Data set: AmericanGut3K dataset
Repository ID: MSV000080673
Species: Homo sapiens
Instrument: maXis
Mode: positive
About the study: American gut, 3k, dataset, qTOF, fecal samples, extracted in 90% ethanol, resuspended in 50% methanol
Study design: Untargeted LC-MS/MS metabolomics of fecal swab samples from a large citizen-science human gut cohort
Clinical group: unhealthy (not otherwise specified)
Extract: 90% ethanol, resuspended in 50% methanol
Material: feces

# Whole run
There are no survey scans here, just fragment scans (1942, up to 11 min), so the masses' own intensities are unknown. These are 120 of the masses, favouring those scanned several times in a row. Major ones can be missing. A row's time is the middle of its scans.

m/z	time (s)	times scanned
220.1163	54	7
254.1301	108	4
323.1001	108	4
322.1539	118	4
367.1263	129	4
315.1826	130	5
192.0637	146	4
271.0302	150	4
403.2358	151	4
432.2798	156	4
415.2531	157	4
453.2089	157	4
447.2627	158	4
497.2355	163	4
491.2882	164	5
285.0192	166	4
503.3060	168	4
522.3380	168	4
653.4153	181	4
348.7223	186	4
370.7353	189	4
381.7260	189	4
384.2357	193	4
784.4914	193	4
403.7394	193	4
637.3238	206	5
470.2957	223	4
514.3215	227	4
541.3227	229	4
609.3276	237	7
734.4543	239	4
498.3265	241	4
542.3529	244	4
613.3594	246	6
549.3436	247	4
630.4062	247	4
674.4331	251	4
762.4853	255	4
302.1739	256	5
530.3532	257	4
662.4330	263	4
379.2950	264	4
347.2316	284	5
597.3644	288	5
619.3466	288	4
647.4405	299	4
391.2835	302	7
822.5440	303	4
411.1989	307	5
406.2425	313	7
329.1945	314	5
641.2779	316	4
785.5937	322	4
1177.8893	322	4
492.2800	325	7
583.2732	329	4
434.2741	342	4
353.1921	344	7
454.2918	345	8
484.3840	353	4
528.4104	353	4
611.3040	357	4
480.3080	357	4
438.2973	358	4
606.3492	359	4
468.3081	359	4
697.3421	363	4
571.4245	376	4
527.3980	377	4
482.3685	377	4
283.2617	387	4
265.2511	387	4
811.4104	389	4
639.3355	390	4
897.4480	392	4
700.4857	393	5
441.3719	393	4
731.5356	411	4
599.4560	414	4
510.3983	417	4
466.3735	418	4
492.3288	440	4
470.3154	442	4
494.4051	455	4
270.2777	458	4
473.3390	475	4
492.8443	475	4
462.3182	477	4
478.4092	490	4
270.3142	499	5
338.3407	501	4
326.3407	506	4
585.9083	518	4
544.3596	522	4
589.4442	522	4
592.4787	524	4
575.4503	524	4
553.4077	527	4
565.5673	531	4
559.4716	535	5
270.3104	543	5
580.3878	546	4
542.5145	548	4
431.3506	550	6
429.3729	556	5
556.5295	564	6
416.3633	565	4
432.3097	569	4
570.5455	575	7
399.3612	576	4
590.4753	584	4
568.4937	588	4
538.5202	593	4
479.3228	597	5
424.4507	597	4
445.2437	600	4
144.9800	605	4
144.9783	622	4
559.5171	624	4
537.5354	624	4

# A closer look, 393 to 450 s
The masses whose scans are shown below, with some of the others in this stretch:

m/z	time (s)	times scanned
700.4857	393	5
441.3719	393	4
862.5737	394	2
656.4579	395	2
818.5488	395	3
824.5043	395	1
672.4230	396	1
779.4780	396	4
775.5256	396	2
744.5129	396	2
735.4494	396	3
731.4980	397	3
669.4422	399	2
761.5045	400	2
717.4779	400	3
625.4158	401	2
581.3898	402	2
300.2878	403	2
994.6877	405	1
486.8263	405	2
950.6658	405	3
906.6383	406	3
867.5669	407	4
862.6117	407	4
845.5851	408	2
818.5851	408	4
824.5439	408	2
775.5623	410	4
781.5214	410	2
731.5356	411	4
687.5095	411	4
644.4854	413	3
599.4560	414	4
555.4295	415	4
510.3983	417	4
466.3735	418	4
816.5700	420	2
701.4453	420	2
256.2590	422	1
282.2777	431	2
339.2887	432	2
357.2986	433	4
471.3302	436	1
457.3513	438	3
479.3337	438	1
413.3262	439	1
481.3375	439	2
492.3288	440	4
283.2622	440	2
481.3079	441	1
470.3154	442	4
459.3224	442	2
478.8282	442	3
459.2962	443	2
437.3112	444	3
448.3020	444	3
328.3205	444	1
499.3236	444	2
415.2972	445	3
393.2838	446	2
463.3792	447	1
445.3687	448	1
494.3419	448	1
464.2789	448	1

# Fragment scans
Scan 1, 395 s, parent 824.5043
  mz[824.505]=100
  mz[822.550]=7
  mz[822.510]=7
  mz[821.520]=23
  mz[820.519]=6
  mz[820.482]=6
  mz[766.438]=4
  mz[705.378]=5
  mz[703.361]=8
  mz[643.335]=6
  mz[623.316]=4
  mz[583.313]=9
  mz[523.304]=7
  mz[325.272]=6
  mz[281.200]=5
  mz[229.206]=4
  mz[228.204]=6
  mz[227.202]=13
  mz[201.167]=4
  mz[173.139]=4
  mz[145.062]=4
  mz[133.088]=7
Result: Small ions: 173.139 C7H17N4O+.

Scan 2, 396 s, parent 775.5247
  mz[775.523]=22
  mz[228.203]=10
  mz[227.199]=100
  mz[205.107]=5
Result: Tentatively CCCCCCCCCCCC(=O)OCCOCCOCCOCCOCCOCCOCCOCCOCCOCCOCCOCc1ccccc1 or a related isomer (C41H74O13, [M+H]+). Confidence 0.66.
Peak formulas, by exact mass:
- 205.107: C9H17O5+
- 227.199: C14H27O2+
- 775.523: C41H75O13+ (precursor)

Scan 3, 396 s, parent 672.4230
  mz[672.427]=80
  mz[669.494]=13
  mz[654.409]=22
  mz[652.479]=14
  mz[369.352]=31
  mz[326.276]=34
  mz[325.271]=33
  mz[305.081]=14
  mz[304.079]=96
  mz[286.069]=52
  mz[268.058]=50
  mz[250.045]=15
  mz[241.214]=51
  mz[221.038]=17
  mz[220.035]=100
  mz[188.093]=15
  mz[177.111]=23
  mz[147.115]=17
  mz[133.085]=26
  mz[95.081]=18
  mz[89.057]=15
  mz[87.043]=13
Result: Losses from the precursor: H2O to 654.409.

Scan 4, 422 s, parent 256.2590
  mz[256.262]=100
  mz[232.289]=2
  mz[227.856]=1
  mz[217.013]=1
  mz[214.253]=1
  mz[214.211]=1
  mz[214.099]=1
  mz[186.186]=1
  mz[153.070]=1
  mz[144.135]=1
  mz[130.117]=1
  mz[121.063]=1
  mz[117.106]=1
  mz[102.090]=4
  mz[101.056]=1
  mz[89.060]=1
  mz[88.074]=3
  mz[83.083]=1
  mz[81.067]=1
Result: Losses from the precursor: C3H6 to 214.211.

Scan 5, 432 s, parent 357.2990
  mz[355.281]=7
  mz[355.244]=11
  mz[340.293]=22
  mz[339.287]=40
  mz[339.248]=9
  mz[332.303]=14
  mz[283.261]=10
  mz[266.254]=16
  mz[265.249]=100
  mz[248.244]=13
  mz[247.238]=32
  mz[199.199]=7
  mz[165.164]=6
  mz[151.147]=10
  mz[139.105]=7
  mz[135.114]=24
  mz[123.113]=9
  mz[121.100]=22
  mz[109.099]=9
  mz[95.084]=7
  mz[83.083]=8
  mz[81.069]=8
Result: The ion is C21H41O4+. This scan alone may not settle the call. Much of the strong signal is not assigned to this ion.

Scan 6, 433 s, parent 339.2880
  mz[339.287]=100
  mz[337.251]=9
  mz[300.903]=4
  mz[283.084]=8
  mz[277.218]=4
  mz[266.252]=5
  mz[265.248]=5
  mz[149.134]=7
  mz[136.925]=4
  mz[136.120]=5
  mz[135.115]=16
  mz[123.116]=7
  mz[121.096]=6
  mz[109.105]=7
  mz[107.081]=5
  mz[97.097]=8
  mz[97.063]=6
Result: Ion formula probably C21H39O3+. This scan alone may not settle the call.

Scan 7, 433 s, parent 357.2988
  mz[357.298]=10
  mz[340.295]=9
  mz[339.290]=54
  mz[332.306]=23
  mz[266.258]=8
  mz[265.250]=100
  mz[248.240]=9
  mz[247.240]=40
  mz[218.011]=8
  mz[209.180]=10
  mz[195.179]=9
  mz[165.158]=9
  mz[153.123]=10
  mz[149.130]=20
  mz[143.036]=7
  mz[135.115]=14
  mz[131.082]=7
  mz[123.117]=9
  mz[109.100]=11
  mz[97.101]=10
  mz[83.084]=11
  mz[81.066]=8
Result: The ion is C21H41O4+. This scan alone may not settle the call. Much of the strong signal is not assigned to this ion.

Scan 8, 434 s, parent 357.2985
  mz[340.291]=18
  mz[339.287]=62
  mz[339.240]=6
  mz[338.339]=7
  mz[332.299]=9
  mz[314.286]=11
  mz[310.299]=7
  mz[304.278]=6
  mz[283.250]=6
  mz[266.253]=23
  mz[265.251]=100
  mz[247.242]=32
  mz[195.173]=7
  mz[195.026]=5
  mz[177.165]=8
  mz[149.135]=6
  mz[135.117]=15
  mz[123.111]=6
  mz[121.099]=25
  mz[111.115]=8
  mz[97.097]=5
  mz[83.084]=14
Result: The ion is C21H41O4+. This scan alone may not settle the call. Confidence 0.97.
Peak formulas, by exact mass:
- 135.117: C10H15+
- 195.173: C13H23O+ loss of C8H18O3
- 247.242: C18H31+
- 265.251: C18H33O+ loss of C3H8O3
- 339.287: C21H39O3+ loss of H2O

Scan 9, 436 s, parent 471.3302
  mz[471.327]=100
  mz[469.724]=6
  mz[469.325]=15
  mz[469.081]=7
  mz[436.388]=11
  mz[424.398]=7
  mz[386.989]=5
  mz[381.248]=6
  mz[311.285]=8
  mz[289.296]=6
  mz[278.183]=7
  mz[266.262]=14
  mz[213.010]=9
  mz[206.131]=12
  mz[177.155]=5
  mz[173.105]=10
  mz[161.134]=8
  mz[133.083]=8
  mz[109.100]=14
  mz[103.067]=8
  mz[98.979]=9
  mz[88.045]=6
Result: Ion formula probably C24H48NaO7+. Another ion of the same compound would help confirm this.

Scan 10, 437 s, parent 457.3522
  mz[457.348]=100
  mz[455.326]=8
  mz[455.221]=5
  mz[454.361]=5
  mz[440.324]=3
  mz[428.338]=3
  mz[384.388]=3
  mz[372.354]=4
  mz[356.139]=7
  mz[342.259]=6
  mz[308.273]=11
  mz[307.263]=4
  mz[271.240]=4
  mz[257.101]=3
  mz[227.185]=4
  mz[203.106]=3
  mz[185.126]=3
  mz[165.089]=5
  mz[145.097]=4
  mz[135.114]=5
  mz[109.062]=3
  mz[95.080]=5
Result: The ion is C26H49O6+. This scan alone may not settle the call.

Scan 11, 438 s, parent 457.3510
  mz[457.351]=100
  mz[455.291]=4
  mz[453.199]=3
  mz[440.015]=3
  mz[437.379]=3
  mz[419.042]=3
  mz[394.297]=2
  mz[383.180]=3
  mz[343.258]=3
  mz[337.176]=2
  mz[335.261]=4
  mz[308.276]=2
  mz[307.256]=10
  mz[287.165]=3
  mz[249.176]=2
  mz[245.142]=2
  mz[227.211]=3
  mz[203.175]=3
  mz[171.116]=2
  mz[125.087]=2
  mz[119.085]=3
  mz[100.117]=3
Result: Ion formula probably C26H49O6+. This scan alone may not settle the call.

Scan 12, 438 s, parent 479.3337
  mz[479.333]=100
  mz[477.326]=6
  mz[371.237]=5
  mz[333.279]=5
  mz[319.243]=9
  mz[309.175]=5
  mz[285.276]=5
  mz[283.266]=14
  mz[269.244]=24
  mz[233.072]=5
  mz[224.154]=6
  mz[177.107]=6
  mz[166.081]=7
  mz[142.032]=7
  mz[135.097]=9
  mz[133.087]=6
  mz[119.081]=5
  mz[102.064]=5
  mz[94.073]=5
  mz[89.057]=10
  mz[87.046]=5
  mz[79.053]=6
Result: Ion formula probably C28H47O6+. This scan alone may not settle the call.

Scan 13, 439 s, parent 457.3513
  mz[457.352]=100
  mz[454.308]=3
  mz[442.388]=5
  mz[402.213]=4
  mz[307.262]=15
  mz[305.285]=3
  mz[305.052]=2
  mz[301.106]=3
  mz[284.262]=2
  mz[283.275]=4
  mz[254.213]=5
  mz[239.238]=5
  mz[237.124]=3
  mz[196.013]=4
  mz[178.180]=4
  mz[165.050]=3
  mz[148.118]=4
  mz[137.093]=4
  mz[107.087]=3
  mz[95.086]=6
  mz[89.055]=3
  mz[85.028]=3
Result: The ion is C26H49O6+. This scan alone may not settle the call.

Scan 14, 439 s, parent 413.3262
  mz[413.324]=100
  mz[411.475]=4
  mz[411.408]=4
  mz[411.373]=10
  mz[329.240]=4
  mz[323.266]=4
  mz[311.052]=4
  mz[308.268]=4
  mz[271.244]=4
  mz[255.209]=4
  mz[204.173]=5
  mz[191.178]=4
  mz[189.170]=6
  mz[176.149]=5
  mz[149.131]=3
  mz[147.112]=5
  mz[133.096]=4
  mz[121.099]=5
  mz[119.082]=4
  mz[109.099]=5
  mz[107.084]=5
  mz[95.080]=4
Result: Small ions: 149.131 C11H17+, 147.112 C6H15N2O2+.

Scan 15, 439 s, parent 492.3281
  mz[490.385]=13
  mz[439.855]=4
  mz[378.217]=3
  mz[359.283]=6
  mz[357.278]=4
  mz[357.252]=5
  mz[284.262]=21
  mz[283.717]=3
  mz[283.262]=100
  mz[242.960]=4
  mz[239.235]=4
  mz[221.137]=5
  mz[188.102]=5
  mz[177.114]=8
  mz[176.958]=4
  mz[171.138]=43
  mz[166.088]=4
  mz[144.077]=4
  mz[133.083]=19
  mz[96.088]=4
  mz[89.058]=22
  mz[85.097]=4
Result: Ion formula probably C28H46NO6+. This scan alone may not settle the call. Confidence 0.72.
Peak formulas, by exact mass:
- 171.138: C10H19O2+
- 239.235: C16H31O+
- 283.262: C18H35O2+

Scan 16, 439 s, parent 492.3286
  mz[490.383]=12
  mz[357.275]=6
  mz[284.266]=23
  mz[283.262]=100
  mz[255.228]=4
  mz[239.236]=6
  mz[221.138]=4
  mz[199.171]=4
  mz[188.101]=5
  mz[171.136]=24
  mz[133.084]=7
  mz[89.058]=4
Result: Ion formula probably C28H46NO6+. This scan alone may not settle the call. Confidence 0.73.
Peak formulas, by exact mass:
- 171.136: C10H19O2+
- 239.236: C16H31O+
- 283.262: C18H35O2+

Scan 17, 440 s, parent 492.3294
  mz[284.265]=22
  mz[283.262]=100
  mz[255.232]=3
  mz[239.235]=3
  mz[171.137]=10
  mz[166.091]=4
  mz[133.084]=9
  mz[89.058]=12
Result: Ion formula probably C28H46NO6+. This scan alone may not settle the call. Confidence 0.75.
Peak formulas, by exact mass:
- 171.137: C10H19O2+
- 283.262: C18H35O2+

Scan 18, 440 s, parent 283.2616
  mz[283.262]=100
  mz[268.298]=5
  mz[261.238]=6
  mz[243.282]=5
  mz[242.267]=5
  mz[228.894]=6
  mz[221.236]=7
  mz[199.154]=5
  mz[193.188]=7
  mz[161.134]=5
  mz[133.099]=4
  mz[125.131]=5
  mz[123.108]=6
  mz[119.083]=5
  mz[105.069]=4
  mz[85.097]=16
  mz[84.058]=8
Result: Ion formula probably C18H35O2+. This scan alone may not settle the call.

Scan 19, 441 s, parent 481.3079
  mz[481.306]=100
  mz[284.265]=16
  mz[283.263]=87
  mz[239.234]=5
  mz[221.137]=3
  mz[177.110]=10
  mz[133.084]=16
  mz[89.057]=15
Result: Ion formula probably C29H46KO3+. Another ion of the same compound would help confirm this. Confidence 0.50.
Peak formulas, by exact mass:
- 283.263: C18H35O2+ loss of C11H11KO
- 481.306: C29H46KO3+ (precursor)

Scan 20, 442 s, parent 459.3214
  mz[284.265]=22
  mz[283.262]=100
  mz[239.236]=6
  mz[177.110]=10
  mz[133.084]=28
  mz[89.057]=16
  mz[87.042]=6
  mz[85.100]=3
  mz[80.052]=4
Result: Ion formula probably C27H43N2O4+. This scan alone may not settle the call. Confidence 0.71.
Peak formulas, by exact mass:
- 239.236: C16H31O+
- 283.262: C18H35O2+ loss of C9H8N2O2

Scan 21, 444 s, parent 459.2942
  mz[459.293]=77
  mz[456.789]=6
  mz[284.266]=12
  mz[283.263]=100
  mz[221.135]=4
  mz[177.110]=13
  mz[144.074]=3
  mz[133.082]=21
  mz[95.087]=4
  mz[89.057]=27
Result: Ion formula probably C24H43O8+. This scan alone may not settle the call. Confidence 0.80.
Peak formulas, by exact mass:
- 283.263: C18H35O2+ loss of C6H8O6
- 459.293: C24H43O8+ (precursor)

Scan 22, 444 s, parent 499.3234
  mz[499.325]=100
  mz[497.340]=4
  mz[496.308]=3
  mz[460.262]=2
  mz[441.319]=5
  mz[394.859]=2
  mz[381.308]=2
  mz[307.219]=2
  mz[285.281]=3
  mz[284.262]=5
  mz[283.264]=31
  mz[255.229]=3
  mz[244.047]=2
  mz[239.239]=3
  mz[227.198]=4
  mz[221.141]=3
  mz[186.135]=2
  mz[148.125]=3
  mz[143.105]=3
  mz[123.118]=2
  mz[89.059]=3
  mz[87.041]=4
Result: Small ions: 89.059 C4H9O2+.

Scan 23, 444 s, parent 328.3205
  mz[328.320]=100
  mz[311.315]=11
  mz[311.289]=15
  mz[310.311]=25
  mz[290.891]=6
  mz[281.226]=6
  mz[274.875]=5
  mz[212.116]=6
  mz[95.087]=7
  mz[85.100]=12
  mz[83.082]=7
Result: The ion is C20H42NO2+. This scan alone may not settle the call.

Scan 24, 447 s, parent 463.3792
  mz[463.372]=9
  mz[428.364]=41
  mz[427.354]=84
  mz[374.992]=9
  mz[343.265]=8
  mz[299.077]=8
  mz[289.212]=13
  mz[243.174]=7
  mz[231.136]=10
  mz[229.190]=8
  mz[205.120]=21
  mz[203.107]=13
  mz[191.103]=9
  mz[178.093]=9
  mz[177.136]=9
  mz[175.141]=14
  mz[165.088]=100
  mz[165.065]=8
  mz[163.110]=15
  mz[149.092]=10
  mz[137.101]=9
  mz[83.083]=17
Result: The ion is C29H51O4+. This scan alone may not settle the call.

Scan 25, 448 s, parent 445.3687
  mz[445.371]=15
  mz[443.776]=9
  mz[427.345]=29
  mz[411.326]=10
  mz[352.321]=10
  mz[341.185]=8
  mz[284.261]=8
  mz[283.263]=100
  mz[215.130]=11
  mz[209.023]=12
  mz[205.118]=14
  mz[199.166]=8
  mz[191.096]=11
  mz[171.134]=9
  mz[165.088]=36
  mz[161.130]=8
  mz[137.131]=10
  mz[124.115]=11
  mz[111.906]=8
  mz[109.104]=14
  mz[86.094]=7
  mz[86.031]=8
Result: Ion formula probably C29H49O3+. This scan alone may not settle the call.

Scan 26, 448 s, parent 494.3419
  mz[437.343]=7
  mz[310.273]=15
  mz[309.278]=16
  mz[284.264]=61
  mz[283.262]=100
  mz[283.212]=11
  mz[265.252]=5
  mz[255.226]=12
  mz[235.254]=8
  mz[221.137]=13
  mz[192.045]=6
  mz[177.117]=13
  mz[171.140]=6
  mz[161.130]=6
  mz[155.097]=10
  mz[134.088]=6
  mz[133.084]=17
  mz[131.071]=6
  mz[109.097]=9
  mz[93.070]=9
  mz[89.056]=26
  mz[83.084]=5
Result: Small ions: 131.071 C6H11O3+, 93.070 C7H9+, 83.084 C6H11+.

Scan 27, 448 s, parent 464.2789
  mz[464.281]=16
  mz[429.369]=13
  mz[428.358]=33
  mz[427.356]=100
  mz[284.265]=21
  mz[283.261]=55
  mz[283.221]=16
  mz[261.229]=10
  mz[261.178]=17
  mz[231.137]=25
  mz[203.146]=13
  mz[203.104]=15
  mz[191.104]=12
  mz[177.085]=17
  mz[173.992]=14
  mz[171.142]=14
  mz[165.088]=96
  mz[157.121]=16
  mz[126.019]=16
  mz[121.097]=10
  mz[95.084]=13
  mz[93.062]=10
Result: Small ions: 126.019 C5H4NO3+, 121.097 C4H13N2O2+.

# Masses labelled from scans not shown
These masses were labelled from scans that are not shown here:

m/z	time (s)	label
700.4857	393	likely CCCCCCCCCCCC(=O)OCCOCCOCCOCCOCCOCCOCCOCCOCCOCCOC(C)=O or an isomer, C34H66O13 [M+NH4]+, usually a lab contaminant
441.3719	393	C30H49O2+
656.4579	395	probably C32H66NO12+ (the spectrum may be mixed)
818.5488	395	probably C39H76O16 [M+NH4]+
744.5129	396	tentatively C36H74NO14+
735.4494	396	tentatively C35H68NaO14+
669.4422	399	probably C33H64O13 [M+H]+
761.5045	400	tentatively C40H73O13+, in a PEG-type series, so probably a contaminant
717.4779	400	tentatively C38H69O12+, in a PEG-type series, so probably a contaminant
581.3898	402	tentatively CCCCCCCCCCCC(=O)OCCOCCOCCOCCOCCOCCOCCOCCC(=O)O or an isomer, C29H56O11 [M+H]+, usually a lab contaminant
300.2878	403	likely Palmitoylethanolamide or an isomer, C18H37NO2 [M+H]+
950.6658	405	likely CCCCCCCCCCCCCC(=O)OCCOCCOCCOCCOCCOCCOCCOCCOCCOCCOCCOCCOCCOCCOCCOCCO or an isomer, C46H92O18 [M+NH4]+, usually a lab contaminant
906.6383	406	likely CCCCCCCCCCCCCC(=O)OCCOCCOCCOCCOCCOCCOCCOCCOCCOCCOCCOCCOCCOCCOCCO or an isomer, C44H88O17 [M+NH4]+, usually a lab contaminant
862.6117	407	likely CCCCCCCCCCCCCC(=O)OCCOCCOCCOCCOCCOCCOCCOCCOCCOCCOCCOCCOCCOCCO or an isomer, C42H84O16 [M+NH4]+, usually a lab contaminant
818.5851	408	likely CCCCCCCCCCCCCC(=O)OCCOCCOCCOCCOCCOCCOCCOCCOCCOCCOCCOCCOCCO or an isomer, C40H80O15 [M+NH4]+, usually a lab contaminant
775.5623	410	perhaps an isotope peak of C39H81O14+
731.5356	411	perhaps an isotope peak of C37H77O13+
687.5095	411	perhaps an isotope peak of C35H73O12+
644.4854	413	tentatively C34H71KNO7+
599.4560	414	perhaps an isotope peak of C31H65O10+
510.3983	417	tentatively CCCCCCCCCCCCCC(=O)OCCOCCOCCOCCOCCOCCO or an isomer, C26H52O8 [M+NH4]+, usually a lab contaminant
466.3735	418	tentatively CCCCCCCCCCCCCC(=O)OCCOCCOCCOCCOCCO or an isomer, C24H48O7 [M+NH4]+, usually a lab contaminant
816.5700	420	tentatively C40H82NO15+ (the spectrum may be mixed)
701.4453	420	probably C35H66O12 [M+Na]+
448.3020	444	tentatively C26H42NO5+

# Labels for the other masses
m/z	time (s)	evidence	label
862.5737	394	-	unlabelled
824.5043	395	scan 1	unlabelled
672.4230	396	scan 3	unlabelled
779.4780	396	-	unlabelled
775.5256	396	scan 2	tentatively CCCCCCCCCCCC(=O)OCCOCCOCCOCCOCCOCCOCCOCCOCCOCCOCCOCc1ccccc1 or an isomer, C41H74O13 [M+H]+, usually a lab contaminant
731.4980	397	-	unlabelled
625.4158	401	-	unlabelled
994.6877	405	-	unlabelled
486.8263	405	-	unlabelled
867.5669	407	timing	probably [M+Na]+ of the molecule that gives 862.6117 (C42H84O16), usually a lab contaminant
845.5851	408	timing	probably [M+H]+ of the molecule that gives 862.6117 (C42H84O16), usually a lab contaminant
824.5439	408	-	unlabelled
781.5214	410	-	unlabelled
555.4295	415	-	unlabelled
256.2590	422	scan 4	unlabelled
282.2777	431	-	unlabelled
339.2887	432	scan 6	tentatively C21H39O3+
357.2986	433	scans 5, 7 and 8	probably C21H41O4+ (the spectrum may be mixed)
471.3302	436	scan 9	tentatively C24H48NaO7+
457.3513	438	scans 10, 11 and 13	probably C26H49O6+
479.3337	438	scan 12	tentatively C28H47O6+
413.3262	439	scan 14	unlabelled
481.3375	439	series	probably a PEG-type polymer or detergent, one of a series with steps of C2H4O
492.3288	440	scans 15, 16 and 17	tentatively C28H46NO6+
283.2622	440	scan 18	tentatively C18H35O2+
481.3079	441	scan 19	tentatively C29H46KO3+
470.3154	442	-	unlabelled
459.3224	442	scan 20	tentatively C27H43N2O4+
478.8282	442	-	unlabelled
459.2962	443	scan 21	tentatively C24H43O8+
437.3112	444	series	probably a PEG-type polymer or detergent, one of a series with steps of C2H4O
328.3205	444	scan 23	probably C20H42NO2+
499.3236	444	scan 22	unlabelled
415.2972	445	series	probably a PEG-type polymer or detergent, one of a series with steps of C2H4O
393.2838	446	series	probably a PEG-type polymer or detergent, one of a series with steps of C2H4O
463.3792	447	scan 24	probably C29H51O4+
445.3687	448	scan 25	tentatively C29H49O3+
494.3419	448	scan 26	unlabelled
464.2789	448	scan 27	unlabelled

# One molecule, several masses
- At 407 s, 3 masses probably come from one molecule, likely CCCCCCCCCCCCCC(=O)OCCOCCOCCOCCOCCOCCOCCOCCOCCOCCOCCOCCOCCOCCO or an isomer (C42H84O16), usually a lab contaminant: 862.6117 [M+NH4]+, 845.5851 [M+H]+ and 867.5669 [M+Na]+.